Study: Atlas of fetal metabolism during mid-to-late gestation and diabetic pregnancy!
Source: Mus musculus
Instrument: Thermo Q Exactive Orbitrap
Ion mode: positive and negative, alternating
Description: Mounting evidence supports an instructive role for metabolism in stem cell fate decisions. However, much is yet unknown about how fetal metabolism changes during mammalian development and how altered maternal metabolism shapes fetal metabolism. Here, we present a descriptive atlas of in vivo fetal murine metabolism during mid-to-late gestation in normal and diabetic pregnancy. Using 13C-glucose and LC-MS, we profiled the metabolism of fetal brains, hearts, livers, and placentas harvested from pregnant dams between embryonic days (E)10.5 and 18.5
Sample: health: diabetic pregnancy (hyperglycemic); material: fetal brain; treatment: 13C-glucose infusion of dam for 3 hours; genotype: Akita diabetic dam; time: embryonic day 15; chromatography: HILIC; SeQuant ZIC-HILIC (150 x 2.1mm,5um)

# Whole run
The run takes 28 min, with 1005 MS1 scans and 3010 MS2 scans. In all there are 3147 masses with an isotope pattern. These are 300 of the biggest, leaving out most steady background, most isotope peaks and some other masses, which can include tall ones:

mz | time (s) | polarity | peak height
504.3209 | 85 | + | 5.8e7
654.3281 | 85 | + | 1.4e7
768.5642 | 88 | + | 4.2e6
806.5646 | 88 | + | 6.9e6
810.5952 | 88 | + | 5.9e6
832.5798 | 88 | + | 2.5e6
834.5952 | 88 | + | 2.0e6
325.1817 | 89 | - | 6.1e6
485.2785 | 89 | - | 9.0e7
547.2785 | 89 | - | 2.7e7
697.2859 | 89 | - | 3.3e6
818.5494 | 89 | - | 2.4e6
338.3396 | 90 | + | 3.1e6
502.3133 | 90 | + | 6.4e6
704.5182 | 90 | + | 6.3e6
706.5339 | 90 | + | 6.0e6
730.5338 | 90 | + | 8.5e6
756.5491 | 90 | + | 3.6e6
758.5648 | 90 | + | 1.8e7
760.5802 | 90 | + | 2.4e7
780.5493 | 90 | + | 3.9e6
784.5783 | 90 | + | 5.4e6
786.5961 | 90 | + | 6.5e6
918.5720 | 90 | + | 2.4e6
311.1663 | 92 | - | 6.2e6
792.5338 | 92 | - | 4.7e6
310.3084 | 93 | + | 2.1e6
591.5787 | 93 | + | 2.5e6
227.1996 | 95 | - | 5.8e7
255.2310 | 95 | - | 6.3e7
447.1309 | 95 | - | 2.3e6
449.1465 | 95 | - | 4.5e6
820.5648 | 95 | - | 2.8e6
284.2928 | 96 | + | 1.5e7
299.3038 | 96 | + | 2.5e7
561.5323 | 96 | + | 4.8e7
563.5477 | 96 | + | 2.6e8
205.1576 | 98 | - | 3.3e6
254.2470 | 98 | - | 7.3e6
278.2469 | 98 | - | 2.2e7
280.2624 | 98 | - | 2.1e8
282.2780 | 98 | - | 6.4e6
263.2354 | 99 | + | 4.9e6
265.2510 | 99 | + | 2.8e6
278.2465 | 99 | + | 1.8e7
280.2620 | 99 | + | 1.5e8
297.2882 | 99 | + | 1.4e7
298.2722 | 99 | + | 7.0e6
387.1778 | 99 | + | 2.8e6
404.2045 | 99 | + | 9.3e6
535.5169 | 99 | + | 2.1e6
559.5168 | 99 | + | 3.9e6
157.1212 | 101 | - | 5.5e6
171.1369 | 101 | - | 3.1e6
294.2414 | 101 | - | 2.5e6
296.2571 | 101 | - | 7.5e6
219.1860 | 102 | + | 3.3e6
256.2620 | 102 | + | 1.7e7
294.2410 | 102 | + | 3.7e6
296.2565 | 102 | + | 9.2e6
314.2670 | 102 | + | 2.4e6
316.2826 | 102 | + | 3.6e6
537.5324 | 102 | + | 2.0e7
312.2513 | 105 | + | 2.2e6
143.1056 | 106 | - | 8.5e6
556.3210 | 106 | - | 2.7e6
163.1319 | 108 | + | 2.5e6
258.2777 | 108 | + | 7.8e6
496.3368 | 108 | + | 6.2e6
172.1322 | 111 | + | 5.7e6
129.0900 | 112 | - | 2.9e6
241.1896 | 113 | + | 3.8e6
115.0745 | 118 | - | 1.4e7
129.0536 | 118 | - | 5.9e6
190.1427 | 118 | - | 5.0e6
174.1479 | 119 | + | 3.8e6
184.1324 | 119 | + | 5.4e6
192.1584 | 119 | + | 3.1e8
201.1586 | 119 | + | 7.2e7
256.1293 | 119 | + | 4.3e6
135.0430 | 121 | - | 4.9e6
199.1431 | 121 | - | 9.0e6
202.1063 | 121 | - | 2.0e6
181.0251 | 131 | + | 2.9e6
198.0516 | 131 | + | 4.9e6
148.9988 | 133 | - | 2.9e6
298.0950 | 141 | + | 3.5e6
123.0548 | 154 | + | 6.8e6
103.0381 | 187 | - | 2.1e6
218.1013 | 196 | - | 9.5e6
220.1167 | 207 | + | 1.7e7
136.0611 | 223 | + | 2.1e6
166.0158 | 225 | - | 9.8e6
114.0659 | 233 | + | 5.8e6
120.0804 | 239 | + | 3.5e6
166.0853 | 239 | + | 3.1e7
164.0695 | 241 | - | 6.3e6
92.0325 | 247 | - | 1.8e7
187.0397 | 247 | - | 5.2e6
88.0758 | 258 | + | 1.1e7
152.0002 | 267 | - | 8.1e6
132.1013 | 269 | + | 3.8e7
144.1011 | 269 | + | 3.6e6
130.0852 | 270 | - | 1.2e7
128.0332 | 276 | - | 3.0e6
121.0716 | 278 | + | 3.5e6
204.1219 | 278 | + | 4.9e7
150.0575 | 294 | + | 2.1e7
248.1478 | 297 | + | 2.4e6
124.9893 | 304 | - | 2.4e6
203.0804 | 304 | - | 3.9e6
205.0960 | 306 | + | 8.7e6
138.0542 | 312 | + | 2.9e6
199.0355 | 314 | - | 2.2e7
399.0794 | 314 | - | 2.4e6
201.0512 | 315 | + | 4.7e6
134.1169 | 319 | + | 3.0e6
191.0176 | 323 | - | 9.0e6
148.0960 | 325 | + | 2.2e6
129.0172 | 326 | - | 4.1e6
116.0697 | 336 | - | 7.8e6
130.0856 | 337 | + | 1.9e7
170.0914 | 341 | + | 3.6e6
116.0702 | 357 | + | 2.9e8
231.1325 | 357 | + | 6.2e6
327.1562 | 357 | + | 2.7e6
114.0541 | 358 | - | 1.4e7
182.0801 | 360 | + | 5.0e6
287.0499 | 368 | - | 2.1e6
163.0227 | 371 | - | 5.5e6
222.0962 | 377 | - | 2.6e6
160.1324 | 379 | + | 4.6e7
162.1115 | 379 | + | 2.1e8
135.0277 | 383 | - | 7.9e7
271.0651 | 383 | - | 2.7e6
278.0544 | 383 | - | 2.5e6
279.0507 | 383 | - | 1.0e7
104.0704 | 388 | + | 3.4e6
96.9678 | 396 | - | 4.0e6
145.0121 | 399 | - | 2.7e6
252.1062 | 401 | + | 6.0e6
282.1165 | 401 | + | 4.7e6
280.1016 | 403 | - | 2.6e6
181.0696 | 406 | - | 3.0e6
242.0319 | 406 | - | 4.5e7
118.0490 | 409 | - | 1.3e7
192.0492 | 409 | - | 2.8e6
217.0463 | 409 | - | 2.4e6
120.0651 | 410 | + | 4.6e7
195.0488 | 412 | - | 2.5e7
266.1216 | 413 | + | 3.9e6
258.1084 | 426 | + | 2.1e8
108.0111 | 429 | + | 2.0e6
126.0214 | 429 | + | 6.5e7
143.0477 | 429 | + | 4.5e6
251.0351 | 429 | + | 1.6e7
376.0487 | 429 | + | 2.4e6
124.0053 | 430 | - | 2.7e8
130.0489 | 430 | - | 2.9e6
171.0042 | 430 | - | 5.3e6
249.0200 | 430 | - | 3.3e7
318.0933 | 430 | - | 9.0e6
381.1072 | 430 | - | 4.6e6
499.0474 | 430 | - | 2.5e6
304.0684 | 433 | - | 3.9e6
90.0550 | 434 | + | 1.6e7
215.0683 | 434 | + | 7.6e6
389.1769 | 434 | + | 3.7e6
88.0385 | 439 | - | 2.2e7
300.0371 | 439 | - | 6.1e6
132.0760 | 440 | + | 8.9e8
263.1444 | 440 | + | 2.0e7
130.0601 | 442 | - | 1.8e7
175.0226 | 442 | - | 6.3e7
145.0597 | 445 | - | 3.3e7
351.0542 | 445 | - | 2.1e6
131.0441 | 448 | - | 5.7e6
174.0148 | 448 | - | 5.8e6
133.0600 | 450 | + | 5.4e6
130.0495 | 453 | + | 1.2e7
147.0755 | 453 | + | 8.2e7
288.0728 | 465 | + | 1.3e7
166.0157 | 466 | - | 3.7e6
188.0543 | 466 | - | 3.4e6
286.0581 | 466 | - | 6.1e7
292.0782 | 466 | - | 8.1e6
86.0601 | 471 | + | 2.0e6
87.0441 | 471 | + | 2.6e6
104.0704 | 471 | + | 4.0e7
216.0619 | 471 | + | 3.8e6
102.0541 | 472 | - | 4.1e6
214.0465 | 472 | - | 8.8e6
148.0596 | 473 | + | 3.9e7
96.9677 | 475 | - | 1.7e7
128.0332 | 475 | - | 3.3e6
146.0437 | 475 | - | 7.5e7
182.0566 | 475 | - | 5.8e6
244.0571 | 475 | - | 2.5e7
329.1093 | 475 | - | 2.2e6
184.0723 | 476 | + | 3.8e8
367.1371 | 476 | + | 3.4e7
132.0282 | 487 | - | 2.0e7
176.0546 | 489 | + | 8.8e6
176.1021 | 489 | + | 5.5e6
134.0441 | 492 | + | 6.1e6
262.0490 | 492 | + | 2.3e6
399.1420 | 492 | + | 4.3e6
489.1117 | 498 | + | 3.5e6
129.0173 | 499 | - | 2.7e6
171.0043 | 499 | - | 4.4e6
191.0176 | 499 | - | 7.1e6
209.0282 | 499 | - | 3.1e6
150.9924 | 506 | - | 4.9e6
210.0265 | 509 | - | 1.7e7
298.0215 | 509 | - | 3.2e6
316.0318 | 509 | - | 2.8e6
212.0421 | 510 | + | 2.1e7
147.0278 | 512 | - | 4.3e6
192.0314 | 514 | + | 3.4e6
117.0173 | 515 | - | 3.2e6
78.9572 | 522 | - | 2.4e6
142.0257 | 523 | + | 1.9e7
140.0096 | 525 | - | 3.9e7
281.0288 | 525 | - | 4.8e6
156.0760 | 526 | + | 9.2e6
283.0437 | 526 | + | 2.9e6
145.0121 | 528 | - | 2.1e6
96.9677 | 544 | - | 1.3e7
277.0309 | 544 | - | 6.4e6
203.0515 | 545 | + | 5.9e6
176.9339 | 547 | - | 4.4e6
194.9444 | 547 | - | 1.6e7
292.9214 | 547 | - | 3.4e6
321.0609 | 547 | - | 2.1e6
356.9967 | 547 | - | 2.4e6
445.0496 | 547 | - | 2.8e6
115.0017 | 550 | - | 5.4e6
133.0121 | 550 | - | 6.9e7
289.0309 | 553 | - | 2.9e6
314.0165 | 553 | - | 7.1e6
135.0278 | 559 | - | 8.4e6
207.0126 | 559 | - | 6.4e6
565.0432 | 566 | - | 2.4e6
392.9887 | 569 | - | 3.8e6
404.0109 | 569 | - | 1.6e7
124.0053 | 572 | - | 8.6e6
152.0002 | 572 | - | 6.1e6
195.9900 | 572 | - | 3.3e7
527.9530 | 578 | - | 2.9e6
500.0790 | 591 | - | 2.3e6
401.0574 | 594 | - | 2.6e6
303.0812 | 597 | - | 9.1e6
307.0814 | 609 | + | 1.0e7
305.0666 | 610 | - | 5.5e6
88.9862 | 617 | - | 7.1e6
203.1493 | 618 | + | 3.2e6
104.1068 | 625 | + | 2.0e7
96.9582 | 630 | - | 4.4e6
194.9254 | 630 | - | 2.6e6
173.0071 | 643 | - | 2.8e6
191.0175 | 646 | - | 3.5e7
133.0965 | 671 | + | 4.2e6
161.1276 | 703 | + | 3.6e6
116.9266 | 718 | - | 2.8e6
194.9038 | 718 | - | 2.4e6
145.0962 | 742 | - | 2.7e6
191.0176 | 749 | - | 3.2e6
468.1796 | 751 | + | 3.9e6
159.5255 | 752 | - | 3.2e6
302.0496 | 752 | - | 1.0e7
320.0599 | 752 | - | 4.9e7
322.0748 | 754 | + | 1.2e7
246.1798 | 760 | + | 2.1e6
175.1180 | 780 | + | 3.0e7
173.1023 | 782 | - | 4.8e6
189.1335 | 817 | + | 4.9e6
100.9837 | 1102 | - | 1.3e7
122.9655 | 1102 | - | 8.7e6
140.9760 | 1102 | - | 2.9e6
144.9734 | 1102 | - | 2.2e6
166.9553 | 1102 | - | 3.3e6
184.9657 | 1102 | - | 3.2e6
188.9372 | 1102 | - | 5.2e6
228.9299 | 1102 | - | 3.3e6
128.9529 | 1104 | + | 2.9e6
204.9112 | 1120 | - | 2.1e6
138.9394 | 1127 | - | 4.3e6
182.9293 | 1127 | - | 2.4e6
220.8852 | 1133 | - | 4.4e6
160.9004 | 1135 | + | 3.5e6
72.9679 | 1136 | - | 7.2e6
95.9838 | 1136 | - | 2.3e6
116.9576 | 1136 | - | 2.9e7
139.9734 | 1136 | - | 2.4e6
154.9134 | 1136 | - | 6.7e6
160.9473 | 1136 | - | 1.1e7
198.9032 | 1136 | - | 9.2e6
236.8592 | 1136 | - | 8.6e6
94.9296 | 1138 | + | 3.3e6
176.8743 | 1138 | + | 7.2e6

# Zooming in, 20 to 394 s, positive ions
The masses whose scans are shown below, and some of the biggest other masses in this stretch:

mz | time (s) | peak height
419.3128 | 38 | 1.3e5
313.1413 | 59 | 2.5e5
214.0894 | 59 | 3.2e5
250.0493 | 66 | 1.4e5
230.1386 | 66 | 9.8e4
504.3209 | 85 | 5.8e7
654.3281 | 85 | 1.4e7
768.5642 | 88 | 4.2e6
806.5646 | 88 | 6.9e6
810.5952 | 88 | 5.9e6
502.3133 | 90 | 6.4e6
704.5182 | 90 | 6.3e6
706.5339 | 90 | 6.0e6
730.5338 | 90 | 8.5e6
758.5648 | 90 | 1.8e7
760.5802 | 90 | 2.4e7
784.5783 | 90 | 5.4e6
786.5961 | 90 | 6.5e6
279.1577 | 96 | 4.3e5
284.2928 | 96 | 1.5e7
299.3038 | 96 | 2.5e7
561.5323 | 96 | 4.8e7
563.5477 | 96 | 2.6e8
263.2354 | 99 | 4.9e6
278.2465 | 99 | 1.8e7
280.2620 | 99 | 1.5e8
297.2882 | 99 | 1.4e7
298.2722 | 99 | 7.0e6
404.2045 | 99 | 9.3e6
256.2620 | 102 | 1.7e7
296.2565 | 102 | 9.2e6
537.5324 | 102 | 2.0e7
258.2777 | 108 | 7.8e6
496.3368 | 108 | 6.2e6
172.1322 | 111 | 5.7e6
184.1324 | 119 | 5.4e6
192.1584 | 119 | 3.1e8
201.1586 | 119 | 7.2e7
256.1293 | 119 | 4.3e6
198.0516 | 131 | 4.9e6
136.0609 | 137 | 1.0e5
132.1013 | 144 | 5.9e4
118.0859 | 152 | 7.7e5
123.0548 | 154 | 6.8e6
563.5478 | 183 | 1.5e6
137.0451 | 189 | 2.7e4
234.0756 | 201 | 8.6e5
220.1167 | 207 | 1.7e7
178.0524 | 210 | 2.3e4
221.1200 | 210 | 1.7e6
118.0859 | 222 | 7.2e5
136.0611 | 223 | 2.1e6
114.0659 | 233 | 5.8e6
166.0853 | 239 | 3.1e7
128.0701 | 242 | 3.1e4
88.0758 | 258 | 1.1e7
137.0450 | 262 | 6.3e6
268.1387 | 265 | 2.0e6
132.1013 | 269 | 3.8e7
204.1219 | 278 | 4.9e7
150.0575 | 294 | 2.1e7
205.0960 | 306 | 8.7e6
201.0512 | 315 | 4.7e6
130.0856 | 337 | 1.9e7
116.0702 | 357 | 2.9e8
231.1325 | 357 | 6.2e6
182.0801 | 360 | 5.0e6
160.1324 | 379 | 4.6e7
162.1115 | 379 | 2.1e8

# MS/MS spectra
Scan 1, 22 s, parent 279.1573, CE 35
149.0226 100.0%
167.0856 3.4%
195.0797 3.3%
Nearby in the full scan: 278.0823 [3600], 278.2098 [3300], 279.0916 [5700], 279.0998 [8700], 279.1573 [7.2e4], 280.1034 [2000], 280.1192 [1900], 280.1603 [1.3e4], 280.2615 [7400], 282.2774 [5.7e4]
Tentatively Dibutyl phthalate, CCCCOC(=O)c1ccccc1C(=O)OCCCC or a related isomer (C16H22O4, [M+H]+). Estimated probability 0.54. Class: Benzene and substituted derivatives.
Fragment ions:
149.0226 C8H5O3+

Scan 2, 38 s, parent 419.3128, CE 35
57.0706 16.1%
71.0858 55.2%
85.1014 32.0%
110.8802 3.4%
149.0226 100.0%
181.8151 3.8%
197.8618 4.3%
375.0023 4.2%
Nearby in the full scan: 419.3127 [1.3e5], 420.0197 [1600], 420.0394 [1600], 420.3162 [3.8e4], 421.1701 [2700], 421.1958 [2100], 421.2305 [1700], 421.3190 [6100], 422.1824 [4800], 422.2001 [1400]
Likely formula C26H42O4 ([M+H]+, ion C26H43O4+). Estimated probability 0.98. Class: Benzene and substituted derivatives.
Fragment ions:
149.0226 C8H5O3+
85.1014 C6H13+
71.0858 C5H11+
57.0706 C4H9+

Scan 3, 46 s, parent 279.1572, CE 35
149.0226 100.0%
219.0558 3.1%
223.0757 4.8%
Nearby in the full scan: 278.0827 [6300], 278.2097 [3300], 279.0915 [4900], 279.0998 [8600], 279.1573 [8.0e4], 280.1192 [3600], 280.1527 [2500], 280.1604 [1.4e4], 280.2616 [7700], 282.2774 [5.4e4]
Likely formula C16H22O4 ([M+H]+, ion C16H23O4+). Estimated probability 0.98. Class: Benzene and substituted derivatives.
Fragment ions:
149.0226 C8H5O3+

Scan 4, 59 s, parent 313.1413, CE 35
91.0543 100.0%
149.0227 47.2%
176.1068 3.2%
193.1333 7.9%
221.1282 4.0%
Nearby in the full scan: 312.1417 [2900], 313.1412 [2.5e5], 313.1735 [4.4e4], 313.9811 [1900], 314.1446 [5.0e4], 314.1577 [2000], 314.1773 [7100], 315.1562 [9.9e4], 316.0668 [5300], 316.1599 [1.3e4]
Likely Benzyl butyl phthalate, CCCCOC(=O)c1ccccc1C(=O)OCc1ccccc1 or a close isomer (C19H20O4, [M+H]+). Estimated probability 0.86. Class: Benzene and substituted derivatives.
Fragment ions:
149.0227 C8H5O3+
91.0543 C7H7+

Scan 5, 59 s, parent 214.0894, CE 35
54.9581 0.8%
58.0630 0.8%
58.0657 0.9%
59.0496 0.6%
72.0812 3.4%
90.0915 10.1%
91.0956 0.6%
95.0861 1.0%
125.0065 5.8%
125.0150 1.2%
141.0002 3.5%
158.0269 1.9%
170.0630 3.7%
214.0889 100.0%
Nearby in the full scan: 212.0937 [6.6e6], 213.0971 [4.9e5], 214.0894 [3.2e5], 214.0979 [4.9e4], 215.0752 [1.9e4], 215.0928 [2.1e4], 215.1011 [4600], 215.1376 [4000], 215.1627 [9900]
Neutral losses: C4H8 to 158.0269. Fragments with one fitting formula: 95.0861 C7H11+, 90.0915 C4H12NO+, 72.0812 C4H10N+, 59.0496 C3H7O+, 58.0657 C3H8N+. No formula scored well. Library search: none.

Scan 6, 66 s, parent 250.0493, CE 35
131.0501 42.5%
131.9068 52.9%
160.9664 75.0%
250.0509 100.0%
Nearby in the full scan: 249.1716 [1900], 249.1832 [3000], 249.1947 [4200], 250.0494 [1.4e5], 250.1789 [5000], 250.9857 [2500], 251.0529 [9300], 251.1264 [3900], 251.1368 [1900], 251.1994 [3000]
Composition C7H17KNO4S+; not identified further. Another ion of the same compound would help confirm this.

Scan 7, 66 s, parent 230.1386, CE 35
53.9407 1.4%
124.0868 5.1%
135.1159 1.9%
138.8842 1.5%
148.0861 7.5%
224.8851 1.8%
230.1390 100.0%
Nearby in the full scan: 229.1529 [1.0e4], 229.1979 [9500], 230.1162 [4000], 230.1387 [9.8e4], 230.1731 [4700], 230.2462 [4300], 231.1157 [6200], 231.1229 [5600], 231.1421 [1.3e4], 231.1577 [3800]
Composition C12H16N5+; not identified further. This scan alone may not settle the call. Estimated probability 0.98.
Fragment ions:
230.1390 C12H16N5+ precursor
148.0861 C8H10N3+ loss of C4H6N2
124.0868 C6H10N3+

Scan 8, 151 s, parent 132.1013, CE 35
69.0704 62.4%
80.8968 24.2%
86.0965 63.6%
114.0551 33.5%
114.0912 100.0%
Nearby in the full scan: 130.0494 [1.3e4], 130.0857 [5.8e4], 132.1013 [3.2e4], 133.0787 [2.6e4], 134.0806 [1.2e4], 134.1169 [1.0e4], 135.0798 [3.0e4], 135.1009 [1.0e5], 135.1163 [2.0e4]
Likely formula C6H13NO2 ([M+H]+, ion C6H14NO2+). Estimated probability 0.77.
Fragment ions:
114.0912 C6H12NO+ loss of H2O
86.0965 C5H12N+ loss of CH2O2
69.0704 C5H9+ loss of CH5NO2
Possible structures for C6H13NO2 [M+H]+ (probability):
Aminocaproic acid, NCCCCCC(=O)O 0.27
something else 0.73

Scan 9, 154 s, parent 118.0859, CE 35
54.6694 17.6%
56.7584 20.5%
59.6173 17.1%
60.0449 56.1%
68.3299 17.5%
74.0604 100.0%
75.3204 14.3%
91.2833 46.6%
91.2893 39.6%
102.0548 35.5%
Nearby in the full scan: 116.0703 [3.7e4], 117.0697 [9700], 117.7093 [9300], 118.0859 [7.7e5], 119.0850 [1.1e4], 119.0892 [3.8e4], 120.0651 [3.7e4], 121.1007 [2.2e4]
Composition C5H12NO2+; not identified further. Estimated probability 0.98.
Fragment ions:
102.0548 C4H8NO2+ loss of CH4
74.0604 C3H8NO+ loss of C2H4O
60.0449 C2H6NO+ loss of C3H6O

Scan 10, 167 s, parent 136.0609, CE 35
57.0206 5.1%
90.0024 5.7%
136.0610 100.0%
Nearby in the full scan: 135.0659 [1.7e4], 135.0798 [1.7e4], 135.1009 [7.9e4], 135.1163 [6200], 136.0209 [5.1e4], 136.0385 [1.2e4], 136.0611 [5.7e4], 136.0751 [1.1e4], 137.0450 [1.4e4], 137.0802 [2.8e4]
Best ion formula, uncertain: C5H6N5+. This scan alone may not settle the call. The spectrum may be mixed.

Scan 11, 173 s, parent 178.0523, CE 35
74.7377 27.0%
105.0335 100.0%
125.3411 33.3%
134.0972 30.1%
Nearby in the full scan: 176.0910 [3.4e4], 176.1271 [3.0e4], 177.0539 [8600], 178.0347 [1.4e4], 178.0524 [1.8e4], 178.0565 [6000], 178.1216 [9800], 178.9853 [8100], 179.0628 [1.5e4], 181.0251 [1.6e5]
Best ion formula, uncertain: C6H12NO3S+. This scan alone may not settle the call. Much of the strong signal is not assigned to this ion. The spectrum may be mixed.

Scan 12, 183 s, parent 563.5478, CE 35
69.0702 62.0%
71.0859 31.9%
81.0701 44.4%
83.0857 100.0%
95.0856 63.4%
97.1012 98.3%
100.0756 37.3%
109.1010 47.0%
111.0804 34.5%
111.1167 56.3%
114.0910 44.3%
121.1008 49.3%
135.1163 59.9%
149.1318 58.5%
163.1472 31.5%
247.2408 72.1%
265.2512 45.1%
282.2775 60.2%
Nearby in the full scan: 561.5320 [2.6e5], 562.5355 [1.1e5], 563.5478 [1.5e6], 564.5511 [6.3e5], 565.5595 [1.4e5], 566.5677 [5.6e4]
Composition C36H71N2O2+; not identified further. This scan alone may not settle the call. Estimated probability 0.98.
Fragment ions:
282.2775 C18H36NO+
265.2512 C18H33O+
247.2408 C18H31+
163.1472 C12H19+
149.1318 C11H17+
135.1163 C10H15+
121.1008 C9H13+
114.0910 C6H12NO+
111.1167 C8H15+
111.0804 C7H11O+
109.1010 C8H13+
100.0756 C5H10NO+
97.1012 C7H13+
95.0856 C7H11+
83.0857 C6H11+
81.0701 C6H9+
71.0859 C5H11+
69.0702 C5H9+

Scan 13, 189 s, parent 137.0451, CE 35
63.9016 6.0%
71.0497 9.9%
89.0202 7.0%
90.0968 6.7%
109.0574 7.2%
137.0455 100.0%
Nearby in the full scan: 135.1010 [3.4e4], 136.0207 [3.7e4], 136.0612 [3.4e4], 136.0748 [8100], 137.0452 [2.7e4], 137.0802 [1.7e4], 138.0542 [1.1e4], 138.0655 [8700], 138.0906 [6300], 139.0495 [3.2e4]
Best ion formula, uncertain: C5H5N4O+.

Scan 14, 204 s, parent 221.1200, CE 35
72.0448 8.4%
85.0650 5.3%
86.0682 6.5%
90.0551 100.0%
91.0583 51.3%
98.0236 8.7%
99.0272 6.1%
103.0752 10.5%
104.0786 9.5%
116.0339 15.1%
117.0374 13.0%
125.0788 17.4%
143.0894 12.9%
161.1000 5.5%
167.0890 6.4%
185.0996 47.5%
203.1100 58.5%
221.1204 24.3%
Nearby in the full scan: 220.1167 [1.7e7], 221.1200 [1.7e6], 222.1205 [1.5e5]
Composition C9H18NO5+; not identified further. What was isolated is the M+1 isotope of that ion.

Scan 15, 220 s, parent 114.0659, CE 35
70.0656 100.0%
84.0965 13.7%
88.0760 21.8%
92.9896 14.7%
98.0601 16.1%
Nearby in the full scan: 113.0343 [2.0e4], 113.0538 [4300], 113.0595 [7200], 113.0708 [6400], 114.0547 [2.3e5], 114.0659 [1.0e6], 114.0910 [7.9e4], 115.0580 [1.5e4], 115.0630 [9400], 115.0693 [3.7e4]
Best ion formula, uncertain: C4H8N3O+.

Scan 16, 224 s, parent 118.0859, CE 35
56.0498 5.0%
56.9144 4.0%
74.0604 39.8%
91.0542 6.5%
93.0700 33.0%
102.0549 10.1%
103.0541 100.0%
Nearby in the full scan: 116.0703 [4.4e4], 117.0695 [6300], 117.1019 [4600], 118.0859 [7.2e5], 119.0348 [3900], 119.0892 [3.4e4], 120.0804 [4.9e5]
Composition C5H12NO2+; not identified further. Much of the strong signal is not assigned to this ion.

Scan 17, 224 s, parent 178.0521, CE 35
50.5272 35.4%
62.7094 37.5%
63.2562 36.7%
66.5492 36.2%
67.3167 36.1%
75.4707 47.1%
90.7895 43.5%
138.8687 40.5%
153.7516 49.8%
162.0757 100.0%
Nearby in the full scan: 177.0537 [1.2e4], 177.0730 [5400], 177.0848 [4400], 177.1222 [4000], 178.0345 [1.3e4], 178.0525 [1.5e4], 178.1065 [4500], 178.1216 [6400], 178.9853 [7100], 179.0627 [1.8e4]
Composition C6H12NO3S+; not identified further. This scan alone may not settle the call. Much of the strong signal is not assigned to this ion. The spectrum may be mixed.

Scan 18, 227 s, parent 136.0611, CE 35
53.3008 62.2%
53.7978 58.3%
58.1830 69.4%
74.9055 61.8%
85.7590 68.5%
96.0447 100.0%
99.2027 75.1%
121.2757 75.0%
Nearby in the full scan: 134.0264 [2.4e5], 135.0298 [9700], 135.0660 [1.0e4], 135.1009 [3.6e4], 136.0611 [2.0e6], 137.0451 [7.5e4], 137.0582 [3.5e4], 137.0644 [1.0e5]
Best ion formula, uncertain: C5H6N5+. This scan alone may not settle the call. Much of the strong signal is not assigned to this ion.

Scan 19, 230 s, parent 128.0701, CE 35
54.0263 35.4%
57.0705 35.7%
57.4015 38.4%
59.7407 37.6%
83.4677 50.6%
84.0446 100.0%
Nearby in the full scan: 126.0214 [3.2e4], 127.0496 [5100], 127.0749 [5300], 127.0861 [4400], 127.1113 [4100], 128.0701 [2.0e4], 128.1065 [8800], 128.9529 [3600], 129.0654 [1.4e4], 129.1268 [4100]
Likely formula C6H9NO2 ([M+H]+, ion C6H10NO2+). Much of the strong signal is not assigned to this ion.

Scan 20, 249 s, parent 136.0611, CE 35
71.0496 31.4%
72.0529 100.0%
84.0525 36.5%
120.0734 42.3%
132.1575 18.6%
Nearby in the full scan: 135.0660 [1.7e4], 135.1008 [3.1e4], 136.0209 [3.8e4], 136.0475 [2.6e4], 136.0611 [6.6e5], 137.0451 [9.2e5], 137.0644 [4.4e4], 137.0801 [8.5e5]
Best ion formula, uncertain: C5H6N5+. This scan alone may not settle the call. Much of the strong signal is not assigned to this ion.

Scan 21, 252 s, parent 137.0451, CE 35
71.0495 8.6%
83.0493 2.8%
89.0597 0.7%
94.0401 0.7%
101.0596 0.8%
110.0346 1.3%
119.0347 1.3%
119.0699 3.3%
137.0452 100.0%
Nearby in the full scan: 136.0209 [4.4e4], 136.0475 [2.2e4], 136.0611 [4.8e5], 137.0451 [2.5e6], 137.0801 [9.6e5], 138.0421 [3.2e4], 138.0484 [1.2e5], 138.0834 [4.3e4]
Composition C5H5N4O+; not identified further.

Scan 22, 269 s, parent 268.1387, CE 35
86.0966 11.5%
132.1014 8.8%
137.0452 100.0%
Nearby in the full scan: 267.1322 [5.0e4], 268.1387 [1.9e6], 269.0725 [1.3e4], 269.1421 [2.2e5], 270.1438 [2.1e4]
Likely formula C11H17N5O3 ([M+H]+, ion C11H18N5O3+). This scan alone may not settle the call. Estimated probability 0.84.
Fragment ions:
137.0452 C5H5N4O+
132.1014 C6H14NO2+
86.0966 C5H12N+

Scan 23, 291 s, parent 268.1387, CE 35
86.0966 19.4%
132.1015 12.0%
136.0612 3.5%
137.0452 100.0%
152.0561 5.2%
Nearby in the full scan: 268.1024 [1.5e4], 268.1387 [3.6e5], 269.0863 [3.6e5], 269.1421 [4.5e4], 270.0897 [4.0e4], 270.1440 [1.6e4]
Likely formula C11H17N5O3 ([M+H]+, ion C11H18N5O3+). Estimated probability 0.90. Class: Carboxylic acids and derivatives.
Fragment ions:
152.0561 C5H6N5O+
137.0452 C5H5N4O+
132.1015 C6H14NO2+
86.0966 C5H12N+

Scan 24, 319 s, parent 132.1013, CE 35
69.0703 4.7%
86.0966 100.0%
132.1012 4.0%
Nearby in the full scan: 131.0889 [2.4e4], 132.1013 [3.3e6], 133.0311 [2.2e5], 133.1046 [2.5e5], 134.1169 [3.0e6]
Likely formula C6H13NO2 ([M+H]+, ion C6H14NO2+). Estimated probability 0.84. Class: Carboxylic acids and derivatives.
Fragment ions:
132.1012 C6H14NO2+ precursor
86.0966 C5H12N+ loss of CH2O2
69.0703 C5H9+ loss of CH5NO2

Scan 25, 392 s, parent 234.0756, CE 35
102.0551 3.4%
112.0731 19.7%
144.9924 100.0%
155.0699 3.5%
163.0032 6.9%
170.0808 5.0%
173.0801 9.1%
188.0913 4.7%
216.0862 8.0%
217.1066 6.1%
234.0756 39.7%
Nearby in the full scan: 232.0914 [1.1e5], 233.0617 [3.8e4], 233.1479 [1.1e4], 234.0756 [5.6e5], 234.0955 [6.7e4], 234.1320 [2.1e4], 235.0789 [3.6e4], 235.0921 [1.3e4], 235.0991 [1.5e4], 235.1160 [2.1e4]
Tentatively C[N+](C)(CCO)CCCS(=O)(=O)[O-] (C7H17NO4S, [M+Na]+). Estimated probability 0.57. Class: Organic sulfonic acids and derivatives.
Fragment ions:
234.0756 C7H17NNaO4S+ precursor
163.0032 C3H8NaO4S+ loss of C4H9N
144.9924 C3H6NaO3S+ loss of C4H11NO
112.0731 C4H11NNaO+
Possible structures for C7H17NO4S [M+Na]+ (probability):
C[N+](C)(CCO)CCCS(=O)(=O)[O-] 0.57
something else 0.43

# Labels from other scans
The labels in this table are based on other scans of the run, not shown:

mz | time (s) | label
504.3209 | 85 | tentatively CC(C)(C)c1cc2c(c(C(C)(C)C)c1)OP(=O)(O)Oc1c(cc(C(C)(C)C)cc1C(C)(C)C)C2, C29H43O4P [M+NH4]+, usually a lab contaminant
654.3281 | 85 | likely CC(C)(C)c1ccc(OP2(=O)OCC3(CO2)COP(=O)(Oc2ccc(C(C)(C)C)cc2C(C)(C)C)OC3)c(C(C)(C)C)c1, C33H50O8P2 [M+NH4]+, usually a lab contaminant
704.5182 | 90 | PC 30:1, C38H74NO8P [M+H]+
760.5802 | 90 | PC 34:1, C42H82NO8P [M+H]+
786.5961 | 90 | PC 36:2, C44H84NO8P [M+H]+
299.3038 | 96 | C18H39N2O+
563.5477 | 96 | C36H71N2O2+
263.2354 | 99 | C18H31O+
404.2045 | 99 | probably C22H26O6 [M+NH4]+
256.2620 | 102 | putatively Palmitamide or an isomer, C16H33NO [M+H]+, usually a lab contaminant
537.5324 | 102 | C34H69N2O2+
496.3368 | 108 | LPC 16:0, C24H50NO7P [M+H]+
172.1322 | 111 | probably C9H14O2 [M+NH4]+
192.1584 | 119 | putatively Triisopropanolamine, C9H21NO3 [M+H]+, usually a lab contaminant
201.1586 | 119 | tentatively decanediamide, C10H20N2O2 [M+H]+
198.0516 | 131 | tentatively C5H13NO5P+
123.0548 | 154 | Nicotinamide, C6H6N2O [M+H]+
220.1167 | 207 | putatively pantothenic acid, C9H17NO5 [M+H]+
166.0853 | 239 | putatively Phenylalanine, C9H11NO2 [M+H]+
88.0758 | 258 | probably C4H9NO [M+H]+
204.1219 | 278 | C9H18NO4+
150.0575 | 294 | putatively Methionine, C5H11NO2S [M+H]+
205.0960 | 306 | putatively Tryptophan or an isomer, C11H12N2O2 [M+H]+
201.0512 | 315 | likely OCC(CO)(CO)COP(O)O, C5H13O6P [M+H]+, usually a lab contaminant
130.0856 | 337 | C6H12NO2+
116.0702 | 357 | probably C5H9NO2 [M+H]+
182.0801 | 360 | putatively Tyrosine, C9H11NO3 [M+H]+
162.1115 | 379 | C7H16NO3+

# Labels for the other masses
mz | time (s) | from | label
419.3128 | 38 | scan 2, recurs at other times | probably C26H42O4 [M+H]+ (perhaps background, or a peak's tail)
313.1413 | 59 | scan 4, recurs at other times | likely Benzyl butyl phthalate or an isomer, C19H20O4 [M+H]+, usually a lab contaminant (perhaps background, or a peak's tail)
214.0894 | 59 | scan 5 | unassigned
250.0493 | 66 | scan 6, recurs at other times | probably C7H17KNO4S+ (perhaps background, or a peak's tail)
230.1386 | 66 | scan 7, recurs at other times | probably C12H16N5+ (perhaps background, or a peak's tail)
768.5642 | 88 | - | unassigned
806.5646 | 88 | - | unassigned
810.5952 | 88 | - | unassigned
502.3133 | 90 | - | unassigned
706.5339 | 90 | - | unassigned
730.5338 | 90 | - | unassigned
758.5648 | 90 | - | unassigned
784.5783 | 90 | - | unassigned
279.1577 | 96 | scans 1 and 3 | tentatively Dibutyl phthalate or an isomer, C16H22O4 [M+H]+, usually a lab contaminant
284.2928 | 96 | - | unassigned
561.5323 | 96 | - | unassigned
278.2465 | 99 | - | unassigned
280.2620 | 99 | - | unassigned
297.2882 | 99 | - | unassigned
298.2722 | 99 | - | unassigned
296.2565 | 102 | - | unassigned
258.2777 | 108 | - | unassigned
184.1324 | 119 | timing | probably [M+H-NH3]+ of the molecule that gives 201.1586 (tentatively decanediamide)
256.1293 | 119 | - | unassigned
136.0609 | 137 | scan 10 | tentatively C5H6N5+ (the spectrum may be mixed)
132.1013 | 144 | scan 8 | probably C6H13NO2 [M+H]+
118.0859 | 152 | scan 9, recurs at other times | C5H12NO2+ (perhaps background, or a peak's tail)
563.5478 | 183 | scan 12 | probably C36H71N2O2+
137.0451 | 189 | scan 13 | tentatively C5H5N4O+
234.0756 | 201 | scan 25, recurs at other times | tentatively C[N+](C)(CCO)CCCS(=O)(=O)[O-], C7H17NO4S [M+Na]+, usually a lab contaminant (perhaps background, or a peak's tail)
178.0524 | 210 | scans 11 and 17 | tentatively C6H12NO3S+ (the spectrum may be mixed)
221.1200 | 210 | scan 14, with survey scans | probably an isotope peak of 220.1167
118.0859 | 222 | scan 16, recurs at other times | probably C5H12NO2+ (the spectrum may be mixed) (perhaps background, or a peak's tail)
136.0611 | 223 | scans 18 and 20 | tentatively C5H6N5+ (the spectrum may be mixed)
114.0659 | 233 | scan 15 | tentatively C4H8N3O+
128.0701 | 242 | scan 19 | probably C6H9NO2 [M+H]+ (the spectrum may be mixed)
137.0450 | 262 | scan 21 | probably C5H5N4O+
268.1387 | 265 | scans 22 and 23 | probably C11H17N5O3 [M+H]+
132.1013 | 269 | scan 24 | probably C6H13NO2 [M+H]+
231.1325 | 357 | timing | probably [2M+H]+ of the molecule that gives 116.0702 (C5H9NO2)
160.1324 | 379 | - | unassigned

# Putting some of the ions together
- At 119 s, 2 masses probably come from one molecule, tentatively decanediamide (C10H20N2O2): 201.1586 [M+H]+ and 184.1324 [M+H-NH3]+.
- At 357 s, 2 masses probably come from one molecule, C5H9NO2: 116.0702 [M+H]+ and 231.1325 [2M+H]+.